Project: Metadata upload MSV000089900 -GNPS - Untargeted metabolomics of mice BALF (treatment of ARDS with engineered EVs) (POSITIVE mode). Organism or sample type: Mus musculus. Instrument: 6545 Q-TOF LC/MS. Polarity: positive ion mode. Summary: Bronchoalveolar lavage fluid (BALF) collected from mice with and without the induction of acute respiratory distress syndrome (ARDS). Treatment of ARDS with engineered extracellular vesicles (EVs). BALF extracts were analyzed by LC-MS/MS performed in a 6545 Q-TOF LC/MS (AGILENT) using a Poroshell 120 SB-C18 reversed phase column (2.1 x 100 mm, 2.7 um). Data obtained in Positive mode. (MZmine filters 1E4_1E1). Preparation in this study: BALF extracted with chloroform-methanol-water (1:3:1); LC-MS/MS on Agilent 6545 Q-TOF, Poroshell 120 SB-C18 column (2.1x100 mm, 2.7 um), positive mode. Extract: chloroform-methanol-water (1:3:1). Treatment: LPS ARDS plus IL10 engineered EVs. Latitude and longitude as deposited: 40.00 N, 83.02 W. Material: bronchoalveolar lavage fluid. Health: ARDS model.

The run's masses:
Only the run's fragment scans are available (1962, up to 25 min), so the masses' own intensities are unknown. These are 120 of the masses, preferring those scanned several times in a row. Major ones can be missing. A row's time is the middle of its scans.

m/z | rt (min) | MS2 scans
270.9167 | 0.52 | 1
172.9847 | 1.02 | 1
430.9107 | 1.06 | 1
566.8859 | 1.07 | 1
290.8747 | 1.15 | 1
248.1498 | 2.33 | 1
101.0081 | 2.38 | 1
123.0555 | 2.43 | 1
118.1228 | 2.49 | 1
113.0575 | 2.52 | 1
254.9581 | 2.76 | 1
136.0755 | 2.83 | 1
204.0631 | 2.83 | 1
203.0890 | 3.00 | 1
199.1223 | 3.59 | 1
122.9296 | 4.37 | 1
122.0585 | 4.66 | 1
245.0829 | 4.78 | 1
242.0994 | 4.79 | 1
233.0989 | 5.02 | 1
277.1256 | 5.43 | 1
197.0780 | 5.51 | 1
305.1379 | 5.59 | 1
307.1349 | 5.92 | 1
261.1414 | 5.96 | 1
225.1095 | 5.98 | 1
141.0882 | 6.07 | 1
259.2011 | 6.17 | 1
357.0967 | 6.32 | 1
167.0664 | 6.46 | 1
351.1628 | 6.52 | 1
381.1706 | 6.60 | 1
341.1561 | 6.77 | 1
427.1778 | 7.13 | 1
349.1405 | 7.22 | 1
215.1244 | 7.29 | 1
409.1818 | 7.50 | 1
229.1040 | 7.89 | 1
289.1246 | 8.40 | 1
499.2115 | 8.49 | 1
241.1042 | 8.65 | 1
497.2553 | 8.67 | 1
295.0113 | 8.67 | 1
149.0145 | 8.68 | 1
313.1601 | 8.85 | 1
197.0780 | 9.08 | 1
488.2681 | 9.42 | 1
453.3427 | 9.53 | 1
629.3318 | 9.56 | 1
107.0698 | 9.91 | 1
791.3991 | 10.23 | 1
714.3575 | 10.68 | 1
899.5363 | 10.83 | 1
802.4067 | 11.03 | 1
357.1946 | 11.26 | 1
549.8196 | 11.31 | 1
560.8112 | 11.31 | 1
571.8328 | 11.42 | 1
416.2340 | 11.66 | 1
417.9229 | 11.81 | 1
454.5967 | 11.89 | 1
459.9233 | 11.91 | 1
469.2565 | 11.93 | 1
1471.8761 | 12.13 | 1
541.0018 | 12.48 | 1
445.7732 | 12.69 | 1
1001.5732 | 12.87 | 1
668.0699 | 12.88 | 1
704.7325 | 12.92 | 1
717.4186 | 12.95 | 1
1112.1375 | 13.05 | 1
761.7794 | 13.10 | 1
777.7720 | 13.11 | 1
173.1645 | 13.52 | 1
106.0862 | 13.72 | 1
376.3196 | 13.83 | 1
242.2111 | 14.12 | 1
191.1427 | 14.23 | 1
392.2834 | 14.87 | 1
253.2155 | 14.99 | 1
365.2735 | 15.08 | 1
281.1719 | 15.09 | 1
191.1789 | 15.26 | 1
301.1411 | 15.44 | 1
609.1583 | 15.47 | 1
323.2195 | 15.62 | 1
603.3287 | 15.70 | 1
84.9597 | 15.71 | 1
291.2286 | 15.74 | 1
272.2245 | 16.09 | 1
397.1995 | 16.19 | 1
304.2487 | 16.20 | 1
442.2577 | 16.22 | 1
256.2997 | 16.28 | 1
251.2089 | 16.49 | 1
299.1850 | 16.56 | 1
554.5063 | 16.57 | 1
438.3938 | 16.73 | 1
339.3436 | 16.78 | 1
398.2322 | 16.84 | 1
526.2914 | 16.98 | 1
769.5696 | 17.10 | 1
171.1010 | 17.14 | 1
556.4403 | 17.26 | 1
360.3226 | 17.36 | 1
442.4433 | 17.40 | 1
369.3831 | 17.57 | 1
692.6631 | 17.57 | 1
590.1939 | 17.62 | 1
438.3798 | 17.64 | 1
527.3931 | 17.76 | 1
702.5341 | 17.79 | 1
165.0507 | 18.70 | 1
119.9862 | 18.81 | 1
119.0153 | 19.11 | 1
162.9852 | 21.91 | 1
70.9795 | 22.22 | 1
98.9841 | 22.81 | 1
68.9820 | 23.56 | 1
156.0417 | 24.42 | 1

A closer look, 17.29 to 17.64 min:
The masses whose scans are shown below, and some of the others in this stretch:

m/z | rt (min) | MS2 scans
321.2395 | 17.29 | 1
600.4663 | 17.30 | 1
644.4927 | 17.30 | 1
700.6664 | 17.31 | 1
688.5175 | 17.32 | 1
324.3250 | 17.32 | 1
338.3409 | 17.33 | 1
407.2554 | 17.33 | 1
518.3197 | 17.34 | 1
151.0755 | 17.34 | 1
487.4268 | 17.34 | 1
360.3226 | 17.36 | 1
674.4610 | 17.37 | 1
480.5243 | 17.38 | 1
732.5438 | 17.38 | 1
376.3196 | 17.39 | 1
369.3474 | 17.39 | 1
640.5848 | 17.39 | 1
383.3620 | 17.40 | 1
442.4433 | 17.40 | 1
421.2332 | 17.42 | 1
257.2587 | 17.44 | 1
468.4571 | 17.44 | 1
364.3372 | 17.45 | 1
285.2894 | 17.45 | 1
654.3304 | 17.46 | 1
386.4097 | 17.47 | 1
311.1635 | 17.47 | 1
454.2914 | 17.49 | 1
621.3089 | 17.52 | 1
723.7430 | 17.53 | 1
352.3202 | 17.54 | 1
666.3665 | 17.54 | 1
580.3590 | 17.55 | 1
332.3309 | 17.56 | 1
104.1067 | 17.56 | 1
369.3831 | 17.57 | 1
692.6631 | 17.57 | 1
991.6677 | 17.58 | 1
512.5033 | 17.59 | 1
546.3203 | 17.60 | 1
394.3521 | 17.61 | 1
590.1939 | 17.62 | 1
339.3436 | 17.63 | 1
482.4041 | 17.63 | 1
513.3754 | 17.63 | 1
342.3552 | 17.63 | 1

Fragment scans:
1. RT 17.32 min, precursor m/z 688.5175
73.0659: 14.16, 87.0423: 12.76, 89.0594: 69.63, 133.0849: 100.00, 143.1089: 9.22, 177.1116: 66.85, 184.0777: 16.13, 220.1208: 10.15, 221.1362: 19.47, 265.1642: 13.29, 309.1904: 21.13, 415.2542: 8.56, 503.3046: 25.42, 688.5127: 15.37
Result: Ion C34H74NO12+, likely [M+NH4]+ of C34H70O12; structure open. Class: Organooxygen compounds.
Chance of each structure for C34H70O12 [M+NH4]+: CCCCCCCCCCCCOCCOCCOCCOCCOCCOCCOCCOCCOCCOCCOCCO, p=36% | CCCCCCCCCCC(C)OCCOCCOCCOCCOCCOCCOCCOCCOCCOCCOCCO (in silico), p=4% | not listed, p=60%
Peak assignments: 73.0659 C4H9O+ | 87.0423 C4H7O2+ | 89.0594 C4H9O2+ | 133.0849 C6H13O3+ | 177.1116 C8H17O4+ | 221.1362 C10H21O5+ | 265.1642 C12H25O6+ | 309.1904 C14H29O7+ | 415.2542 C18H39O10+ | 503.3046 C22H47O12+ | 688.5127 precursor

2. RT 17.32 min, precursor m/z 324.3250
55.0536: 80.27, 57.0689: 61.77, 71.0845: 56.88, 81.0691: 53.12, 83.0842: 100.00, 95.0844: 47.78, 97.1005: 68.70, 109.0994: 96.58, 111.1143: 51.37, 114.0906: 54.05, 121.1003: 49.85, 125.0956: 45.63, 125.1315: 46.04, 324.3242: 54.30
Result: Likely the lipid FA 21:1 amide (C21H41NO, [M+H]+).
Peak assignments: 55.0536 C4H7+ | 57.0689 C4H9+ | 71.0845 C5H11+ | 81.0691 C6H9+ | 83.0842 C6H11+ | 95.0844 C7H11+ | 97.1005 C7H13+ | 109.0994 C8H13+ | 114.0906 C6H12NO+ | 121.1003 C9H13+ | 125.0956 C8H13O+ | 125.1315 C9H17+ | 324.3242 precursor

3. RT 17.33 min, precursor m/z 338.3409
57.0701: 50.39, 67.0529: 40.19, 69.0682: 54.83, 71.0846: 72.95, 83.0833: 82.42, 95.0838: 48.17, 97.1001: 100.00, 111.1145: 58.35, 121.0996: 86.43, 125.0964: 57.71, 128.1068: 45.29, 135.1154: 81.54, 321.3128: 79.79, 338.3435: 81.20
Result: Ion C22H44NO+, likely [M+H]+ of C22H43NO; structure open. Class: Fatty Acyls.
Peak assignments: 57.0701 C4H9+ | 67.0529 C5H7+ | 69.0682 C5H9+ | 71.0846 C5H11+ | 95.0838 C7H11+ | 97.1001 C7H13+ | 121.0996 C9H13+ | 125.0964 C8H13O+ | 128.1068 C7H14NO+ | 135.1154 C10H15+ | 321.3128 C22H41O+ | 338.3435 precursor

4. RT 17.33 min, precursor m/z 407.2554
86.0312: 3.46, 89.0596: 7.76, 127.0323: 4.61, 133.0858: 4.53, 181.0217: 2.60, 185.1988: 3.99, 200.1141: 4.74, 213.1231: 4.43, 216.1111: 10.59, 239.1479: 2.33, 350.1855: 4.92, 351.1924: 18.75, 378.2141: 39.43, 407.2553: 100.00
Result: Neutral losses: C4H8 to 351.1924.

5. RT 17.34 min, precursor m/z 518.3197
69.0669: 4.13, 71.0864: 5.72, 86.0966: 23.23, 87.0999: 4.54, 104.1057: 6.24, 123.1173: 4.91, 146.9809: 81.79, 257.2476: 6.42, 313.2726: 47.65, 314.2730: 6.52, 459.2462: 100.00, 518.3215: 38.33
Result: A weak lead: LPC 16:0, C24H50NO7P, [M+Na]+.
Peak assignments: 71.0864 C5H11+ | 86.0966 C5H12N+ | 104.1057 C5H14NO+ | 123.1173 C9H15+ | 146.9809 C2H5NaO4P+ | 257.2476 C16H33O2+ | 313.2726 C19H37O3+ | 459.2462 C21H41NaO7P+ | 518.3215 precursor

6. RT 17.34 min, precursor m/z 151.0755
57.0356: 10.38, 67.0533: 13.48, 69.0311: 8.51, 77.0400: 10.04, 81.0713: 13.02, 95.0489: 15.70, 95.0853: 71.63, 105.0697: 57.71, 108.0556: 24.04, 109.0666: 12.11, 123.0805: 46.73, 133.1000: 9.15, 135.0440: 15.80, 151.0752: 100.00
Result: Ion formula C9H11O2+; adduct and structure open.
Chance of each structure for C9H10O2 [M+H]+: 2-Ethyl-4-(2-furanyl)-2-propenal, CCC(C=O)=Cc1ccco1, p=12% | 2-methyl-3-(3-methylfuran-2-yl)prop-2-enal, CC(C=O)=Cc1occc1C, p=6% | not listed, p=82%
Peak assignments: 67.0533 C5H7+ | 95.0489 C6H7O+ | 95.0853 C7H11+ | 105.0697 C8H9+ | 123.0805 C8H11O+ | 135.0440 C8H7O2+ | 151.0752 precursor

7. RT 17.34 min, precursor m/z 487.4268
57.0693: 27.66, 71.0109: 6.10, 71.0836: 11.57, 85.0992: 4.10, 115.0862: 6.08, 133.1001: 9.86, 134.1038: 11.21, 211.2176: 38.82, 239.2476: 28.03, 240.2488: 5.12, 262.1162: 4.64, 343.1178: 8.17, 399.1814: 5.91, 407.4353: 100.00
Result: Formula candidates: C31H55N2O2+, score 0.18.

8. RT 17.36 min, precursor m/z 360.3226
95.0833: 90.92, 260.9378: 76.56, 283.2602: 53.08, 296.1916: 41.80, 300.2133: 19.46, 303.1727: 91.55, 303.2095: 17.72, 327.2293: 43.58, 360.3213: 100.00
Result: Appears at about the same time as scan 3, and the two masses fit one molecule, C22H43NO, as [M+H]+ there and [M+Na]+ here. That would make the ion C22H43NNaO+.

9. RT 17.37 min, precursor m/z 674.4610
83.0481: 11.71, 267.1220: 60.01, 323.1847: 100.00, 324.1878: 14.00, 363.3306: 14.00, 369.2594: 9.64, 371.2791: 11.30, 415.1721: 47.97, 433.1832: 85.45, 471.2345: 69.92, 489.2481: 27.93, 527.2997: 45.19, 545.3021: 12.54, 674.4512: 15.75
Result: Tentative composition C39H64NO8+.
Chance of each structure for C39H60O8 [M+NH4]+: CC(C)(C)c1cc(CCC(=O)OCC(CO)(CO)COC(=O)CCc2cc(C(C)(C)C)c(O)c(C(C)(C)C)c2)cc(C(C)(C)C)c1O, p=47% | not listed, p=53%
Peak assignments: 83.0481 C5H7O+ | 267.1220 C14H19O5+ | 323.1847 C18H27O5+ | 371.2791 C21H39O5+ | 433.1832 C23H29O8+ | 489.2481 C27H37O8+

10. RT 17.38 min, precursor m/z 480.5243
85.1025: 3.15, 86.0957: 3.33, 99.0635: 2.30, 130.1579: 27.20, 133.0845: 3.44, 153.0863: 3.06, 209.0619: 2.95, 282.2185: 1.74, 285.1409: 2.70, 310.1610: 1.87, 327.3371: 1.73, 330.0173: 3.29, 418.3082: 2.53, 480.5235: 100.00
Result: No confident match or formula.

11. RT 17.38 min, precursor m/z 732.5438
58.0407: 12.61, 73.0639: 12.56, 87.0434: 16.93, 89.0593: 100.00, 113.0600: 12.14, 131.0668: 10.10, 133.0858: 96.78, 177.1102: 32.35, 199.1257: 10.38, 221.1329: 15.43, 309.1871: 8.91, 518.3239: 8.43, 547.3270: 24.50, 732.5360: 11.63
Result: Tentative composition C36H78NO13+.
Chance of each structure for C36H74O13 [M+NH4]+: CCCCCCCCCCCCOCCOCCOCCOCCOCCOCCOCCOCCOCCOCCOCCOCCO, p=38% | not listed, p=62%
Peak assignments: 73.0639 C4H9O+ | 87.0434 C4H7O2+ | 89.0593 C4H9O2+ | 113.0600 C6H9O2+ | 133.0858 C6H13O3+ | 177.1102 C8H17O4+ | 221.1329 C17H17+ | 309.1871 C14H29O7+ | 547.3270 C24H51O13+ | 732.5360 precursor

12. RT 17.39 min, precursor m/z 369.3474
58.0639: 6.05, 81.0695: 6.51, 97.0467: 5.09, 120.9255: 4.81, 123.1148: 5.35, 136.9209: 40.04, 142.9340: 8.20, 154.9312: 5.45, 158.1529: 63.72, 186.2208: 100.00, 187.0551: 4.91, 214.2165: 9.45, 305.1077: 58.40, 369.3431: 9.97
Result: Tentative composition C27H45+. A better scan would help confirm this. Some main peaks are unassigned, so the spectrum may be mixed.

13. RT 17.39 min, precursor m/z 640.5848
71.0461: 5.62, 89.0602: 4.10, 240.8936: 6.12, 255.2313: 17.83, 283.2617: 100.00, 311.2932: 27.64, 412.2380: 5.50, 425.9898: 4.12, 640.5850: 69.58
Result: Tentative composition C39H78NO5+.
Peak assignments: 255.2313 C16H31O2+ | 283.2617 C18H35O2+ | 311.2932 C20H39O2+ | 640.5850 precursor

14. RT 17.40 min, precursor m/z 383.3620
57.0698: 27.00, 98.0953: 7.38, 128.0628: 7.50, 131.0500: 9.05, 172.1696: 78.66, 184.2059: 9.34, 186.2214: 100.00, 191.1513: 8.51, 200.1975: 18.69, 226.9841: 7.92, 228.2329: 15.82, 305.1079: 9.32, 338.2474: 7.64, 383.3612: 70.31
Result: Ion C23H47N2O2+, likely [M+H]+ of C23H46N2O2; structure open. A better scan would help confirm this.
Peak assignments: 57.0698 C4H9+ | 98.0953 C6H12N+ | 172.1696 C10H22NO+ | 184.2059 C12H26N+ | 186.2214 C12H28N+ | 228.2329 C14H30NO+ | 383.3612 precursor

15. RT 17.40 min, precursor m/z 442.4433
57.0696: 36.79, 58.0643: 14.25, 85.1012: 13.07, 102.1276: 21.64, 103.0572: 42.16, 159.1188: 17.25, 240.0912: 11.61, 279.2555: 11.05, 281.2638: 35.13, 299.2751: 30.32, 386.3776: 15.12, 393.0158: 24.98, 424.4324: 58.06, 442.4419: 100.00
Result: Neutral losses: H2O to 424.4324, C4H8 to 386.3776.

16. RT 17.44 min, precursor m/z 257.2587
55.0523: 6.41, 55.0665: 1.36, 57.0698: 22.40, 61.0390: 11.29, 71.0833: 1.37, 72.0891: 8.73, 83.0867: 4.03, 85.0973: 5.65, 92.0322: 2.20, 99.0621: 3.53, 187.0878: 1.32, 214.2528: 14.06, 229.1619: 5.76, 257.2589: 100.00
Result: Tentative composition C15H33N2O+.
Chance of each structure for C15H32N2O [M+H]+: tetradecylurea, CCCCCCCCCCCCCCNC(N)=O, p=34% | N-methyl-N-tetradecylnitrous amide, CCCCCCCCCCCCCCN(C)N=O, p=7% | not listed, p=59%
Peak assignments: 57.0698 C4H9+ | 214.2528 C14H32N+ | 257.2589 precursor

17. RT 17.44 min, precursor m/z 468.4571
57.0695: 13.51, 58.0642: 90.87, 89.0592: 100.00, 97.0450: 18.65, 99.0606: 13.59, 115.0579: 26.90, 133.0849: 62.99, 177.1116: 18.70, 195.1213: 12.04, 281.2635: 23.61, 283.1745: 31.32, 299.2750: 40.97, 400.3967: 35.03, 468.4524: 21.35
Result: Neutral losses: C5H8 to 400.3967.

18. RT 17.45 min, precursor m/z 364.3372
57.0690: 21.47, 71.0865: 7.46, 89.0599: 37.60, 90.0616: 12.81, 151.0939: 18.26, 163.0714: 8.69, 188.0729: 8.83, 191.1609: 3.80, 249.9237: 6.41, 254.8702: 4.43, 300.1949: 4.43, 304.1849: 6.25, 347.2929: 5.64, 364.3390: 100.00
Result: Not annotated.

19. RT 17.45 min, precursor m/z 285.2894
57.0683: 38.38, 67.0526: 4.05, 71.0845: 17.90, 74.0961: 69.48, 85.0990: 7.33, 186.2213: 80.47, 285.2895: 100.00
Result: Ion C17H37N2O+, likely [M+H]+ of C17H36N2O; structure open. Class: Organic carbonic acids and derivatives.
Chance of each structure for C17H36N2O [M+H]+: 1-butyl-3-dodecylurea, CCCCCCCCCCCCNC(=O)NCCCC, p=19% | not listed, p=81%
Peak assignments: 57.0683 C4H9+ | 67.0526 C5H7+ | 71.0845 C5H11+ | 74.0961 C4H12N+ | 186.2213 C12H28N+ | 285.2895 precursor

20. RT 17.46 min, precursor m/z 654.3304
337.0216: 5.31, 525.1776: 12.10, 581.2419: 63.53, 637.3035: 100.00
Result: Tentatively CC(C)(C)c1ccc(OP2(=O)OCC3(CO2)COP(=O)(Oc2ccc(C(C)(C)C)cc2C(C)(C)C)OC3)c(C(C)(C)C)c1 (C33H50O8P2, [M+NH4]+). A better scan would help confirm this.
Chance of each structure for C33H50O8P2 [M+NH4]+: CC(C)(C)c1ccc(OP2(=O)OCC3(CO2)COP(=O)(Oc2ccc(C(C)(C)C)cc2C(C)(C)C)OC3)c(C(C)(C)C)c1, p=58% | not listed, p=42%
Peak assignments: 525.1776 C25H35O8P2+ | 581.2419 C29H43O8P2+ | 637.3035 C33H51O8P2+

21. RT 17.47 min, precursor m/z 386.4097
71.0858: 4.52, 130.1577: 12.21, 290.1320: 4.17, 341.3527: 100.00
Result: Neutral losses: C2H7N to 341.3527. Formula candidates: C23H52N3O+, score 0.15.

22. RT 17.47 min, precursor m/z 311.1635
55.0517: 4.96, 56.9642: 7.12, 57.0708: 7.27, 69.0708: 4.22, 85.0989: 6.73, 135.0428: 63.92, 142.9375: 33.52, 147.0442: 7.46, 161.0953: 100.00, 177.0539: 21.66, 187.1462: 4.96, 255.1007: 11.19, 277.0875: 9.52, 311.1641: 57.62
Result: C20H22O3, seen as [M+H]+; assigned to Avobenzone, COc1ccc(C(=O)CC(=O)c2ccc(C(C)(C)C)cc2)cc1. Class: Linear 1,3-diarylpropanoids.
Chance of each structure for C20H22O3 [M+H]+: Avobenzone, COc1ccc(C(=O)CC(=O)c2ccc(C(C)(C)C)cc2)cc1, p=93% | not listed, p=7%
Peak assignments: 57.0708 C4H9+ | 69.0708 C5H9+ | 135.0428 C8H7O2+ methylenedioxybenzyl or methoxybenzoyl | 147.0442 C9H7O2+ | 161.0953 C11H13O+ | 177.0539 C10H9O3+ | 187.1462 C14H19+ | 255.1007 C16H15O3+ | 311.1641 precursor

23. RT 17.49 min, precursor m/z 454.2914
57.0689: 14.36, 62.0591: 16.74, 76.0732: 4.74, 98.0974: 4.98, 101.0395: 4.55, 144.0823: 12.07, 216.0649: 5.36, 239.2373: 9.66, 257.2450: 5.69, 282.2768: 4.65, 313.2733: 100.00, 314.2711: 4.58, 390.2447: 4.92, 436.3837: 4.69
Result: LPE 16:0, C21H44NO7P, [M+H]+; lysophosphatidylethanolamine by its class-specific fragments.
Peak assignments: 57.0689 C4H9+ | 62.0591 C2H8NO+ | 98.0974 C6H12N+ | 101.0395 C8H5+ | 239.2373 C16H31O+ | 257.2450 C16H33O2+ | 282.2768 C18H36NO+ | 313.2733 C19H37O3+

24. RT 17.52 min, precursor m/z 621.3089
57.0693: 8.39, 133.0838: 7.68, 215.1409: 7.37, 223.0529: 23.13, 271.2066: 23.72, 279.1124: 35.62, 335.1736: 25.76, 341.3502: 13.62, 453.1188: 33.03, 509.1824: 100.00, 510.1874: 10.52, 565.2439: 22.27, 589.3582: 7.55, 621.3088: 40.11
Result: Ion C33H51O7P2+, likely [M+H]+ of C33H50O7P2; structure open. Class: Benzene and substituted derivatives.
Peak assignments: 57.0693 C4H9+ | 215.1409 C15H19O+ | 271.2066 C19H27O+ | 453.1188 C21H27O7P2+ | 509.1824 C25H35O7P2+ | 565.2439 C29H43O7P2+ | 621.3088 precursor

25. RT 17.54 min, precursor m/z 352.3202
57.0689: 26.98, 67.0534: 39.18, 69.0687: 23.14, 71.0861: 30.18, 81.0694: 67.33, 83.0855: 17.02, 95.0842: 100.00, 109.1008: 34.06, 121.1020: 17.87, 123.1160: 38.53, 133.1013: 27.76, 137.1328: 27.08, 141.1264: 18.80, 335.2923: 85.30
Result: Ion formula C22H42NO2+; adduct and structure open. Class: Fatty Acyls.
Peak assignments: 57.0689 C4H9+ | 67.0534 C5H7+ | 69.0687 C5H9+ | 71.0861 C5H11+ | 81.0694 C6H9+ | 83.0855 C6H11+ | 95.0842 C7H11+ | 109.1008 C8H13+ | 121.1020 C9H13+ | 123.1160 C9H15+ | 133.1013 C10H13+ | 137.1328 C10H17+ | 141.1264 C9H17O+ | 335.2923 C22H39O2+

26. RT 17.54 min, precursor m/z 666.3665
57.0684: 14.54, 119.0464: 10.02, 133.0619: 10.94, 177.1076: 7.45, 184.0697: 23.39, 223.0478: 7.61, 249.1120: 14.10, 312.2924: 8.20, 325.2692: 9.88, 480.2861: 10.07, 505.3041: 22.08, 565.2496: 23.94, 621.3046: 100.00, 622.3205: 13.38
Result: Ion C37H45FN9O2+; neutral C37H44FN9O2, RDBE 20; structure open.
Peak assignments: 57.0684 C4H9+ | 565.2496 C31H30FN8O2+ | 621.3046 C35H38FN8O2+

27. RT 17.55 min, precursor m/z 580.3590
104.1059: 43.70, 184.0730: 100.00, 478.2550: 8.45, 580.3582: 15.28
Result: Tentative composition C28H55NO9P+. Class: Glycerophospholipids.
Peak assignments: 104.1059 C5H14NO+ | 184.0730 C5H15NO4P+ | 478.2550 C22H41NO8P+ | 580.3582 precursor

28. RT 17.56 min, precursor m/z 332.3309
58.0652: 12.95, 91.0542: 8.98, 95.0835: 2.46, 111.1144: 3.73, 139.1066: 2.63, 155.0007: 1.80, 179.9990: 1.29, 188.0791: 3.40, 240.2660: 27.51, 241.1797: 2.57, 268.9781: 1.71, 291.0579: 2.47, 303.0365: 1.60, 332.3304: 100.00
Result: Formula candidates: C23H42N+, score 0.63. If C23H42N+: assigned product ions: 240.2660 C16H34N+, 91.0542 C7H7+, 58.0652 C3H8N+.

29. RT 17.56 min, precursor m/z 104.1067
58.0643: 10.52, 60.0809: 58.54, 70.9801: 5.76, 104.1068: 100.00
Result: Ion formula C5H14NO+; adduct and structure open. Class: Organonitrogen compounds.
Peak assignments: 58.0643 C3H8N+ | 60.0809 C3H10N+ | 104.1068 precursor

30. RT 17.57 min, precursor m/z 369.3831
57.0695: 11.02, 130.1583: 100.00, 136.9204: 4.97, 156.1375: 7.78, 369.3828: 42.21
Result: Ion C23H49N2O+, likely [M+H]+ of C23H48N2O; structure open. Class: Organic carbonic acids and derivatives.
Chance of each structure for C23H48N2O [M+H]+: CCCCCCCCCCCCCCNC(=O)N(CCCC)CCCC (in silico), p=14% | not listed, p=86%
Peak assignments: 57.0695 C4H9+ | 130.1583 C8H20N+ | 156.1375 C9H18NO+ | 369.3828 precursor

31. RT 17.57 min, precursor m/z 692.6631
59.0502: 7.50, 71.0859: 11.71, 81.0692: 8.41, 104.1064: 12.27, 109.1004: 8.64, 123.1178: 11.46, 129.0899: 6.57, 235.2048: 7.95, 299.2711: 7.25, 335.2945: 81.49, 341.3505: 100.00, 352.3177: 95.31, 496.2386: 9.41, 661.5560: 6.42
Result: Unassigned.

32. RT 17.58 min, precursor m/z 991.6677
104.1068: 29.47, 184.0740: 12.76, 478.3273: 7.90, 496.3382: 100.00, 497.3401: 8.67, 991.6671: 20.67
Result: Ion formula C48H101N2O14P2+; adduct and structure open. Class: Glycerophospholipids.
Peak assignments: 104.1068 C5H14NO+ | 991.6671 precursor

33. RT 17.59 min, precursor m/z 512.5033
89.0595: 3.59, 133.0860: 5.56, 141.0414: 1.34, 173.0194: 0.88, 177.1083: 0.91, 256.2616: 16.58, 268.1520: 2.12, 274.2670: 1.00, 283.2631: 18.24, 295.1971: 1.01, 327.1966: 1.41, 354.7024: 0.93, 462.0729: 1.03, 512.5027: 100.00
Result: Tentative composition C32H66NO3+. A better scan would help confirm this.
Peak assignments: 256.2616 C16H34NO+ | 283.2631 C18H35O2+ | 512.5027 precursor

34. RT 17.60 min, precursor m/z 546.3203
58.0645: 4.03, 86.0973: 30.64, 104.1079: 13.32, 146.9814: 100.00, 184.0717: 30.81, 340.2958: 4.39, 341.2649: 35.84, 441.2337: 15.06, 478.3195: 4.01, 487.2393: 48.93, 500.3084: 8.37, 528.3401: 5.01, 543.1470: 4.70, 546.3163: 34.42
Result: No annotation.

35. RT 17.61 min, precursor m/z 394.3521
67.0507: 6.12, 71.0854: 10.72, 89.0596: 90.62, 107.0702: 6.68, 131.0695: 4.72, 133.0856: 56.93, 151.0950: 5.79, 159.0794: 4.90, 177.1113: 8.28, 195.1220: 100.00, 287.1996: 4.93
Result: Ion C21H48NO5+, likely [M+NH4]+ of C21H44O5; structure open. Class: Organooxygen compounds.
Peak assignments: 71.0854 C5H11+ | 107.0702 C4H11O3+ | 131.0695 C6H11O3+ | 151.0950 C6H15O4+ | 195.1220 C8H19O5+

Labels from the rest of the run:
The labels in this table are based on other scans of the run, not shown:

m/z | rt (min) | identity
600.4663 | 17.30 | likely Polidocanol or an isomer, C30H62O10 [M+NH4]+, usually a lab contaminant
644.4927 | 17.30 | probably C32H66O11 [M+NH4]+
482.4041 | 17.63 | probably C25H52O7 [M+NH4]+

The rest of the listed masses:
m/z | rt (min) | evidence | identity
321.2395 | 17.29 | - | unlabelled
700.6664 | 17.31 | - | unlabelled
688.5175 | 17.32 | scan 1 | probably C34H70O12 [M+NH4]+
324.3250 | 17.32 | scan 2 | likely FA 21:1 amide, C21H41NO [M+H]+
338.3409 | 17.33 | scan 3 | probably C22H43NO [M+H]+
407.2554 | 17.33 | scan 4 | unlabelled
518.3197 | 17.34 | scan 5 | tentatively LPC 16:0, C24H50NO7P [M+Na]+
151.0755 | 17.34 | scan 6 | C9H11O2+
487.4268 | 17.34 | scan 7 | unlabelled
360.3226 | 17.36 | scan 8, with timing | probably [M+Na]+ of the molecule that gives 338.3409 (C22H43NO)
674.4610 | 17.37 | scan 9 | tentatively C39H64NO8+
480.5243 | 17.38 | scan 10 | unlabelled
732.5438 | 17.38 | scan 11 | tentatively C36H78NO13+
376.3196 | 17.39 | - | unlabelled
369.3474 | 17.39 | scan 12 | tentatively C27H45+ (the spectrum may be mixed)
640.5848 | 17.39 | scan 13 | tentatively C39H78NO5+
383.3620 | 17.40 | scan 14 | probably C23H46N2O2 [M+H]+
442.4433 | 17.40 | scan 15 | unlabelled
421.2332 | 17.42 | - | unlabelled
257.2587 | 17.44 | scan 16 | tentatively C15H33N2O+
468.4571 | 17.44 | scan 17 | unlabelled
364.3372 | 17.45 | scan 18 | unlabelled
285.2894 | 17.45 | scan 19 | probably C17H36N2O [M+H]+
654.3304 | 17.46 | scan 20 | tentatively CC(C)(C)c1ccc(OP2(=O)OCC3(CO2)COP(=O)(Oc2ccc(C(C)(C)C)cc2C(C)(C)C)OC3)c(C(C)(C)C)c1, C33H50O8P2 [M+NH4]+, usually a lab contaminant
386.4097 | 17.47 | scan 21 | unlabelled
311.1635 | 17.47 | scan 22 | Avobenzone, C20H22O3 [M+H]+
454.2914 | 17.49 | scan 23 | LPE 16:0, C21H44NO7P [M+H]+
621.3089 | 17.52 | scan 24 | probably C33H50O7P2 [M+H]+
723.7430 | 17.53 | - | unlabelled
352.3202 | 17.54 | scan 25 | C22H42NO2+
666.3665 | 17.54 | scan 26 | C37H45FN9O2+
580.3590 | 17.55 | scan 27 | tentatively C28H55NO9P+
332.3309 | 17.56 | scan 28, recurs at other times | unlabelled (perhaps background, or a peak's tail)
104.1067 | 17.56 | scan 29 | C5H14NO+
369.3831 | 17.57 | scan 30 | probably C23H48N2O [M+H]+
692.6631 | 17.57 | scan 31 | unlabelled
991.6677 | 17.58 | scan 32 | C48H101N2O14P2+
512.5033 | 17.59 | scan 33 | tentatively C32H66NO3+
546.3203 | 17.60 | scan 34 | unlabelled
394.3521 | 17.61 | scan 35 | probably C21H44O5 [M+NH4]+
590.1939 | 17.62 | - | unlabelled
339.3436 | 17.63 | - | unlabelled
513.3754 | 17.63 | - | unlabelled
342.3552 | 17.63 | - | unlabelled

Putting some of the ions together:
- At 17.33 min, 2 masses probably come from one molecule, C22H43NO: 338.3409 [M+H]+ and 360.3226 [M+Na]+.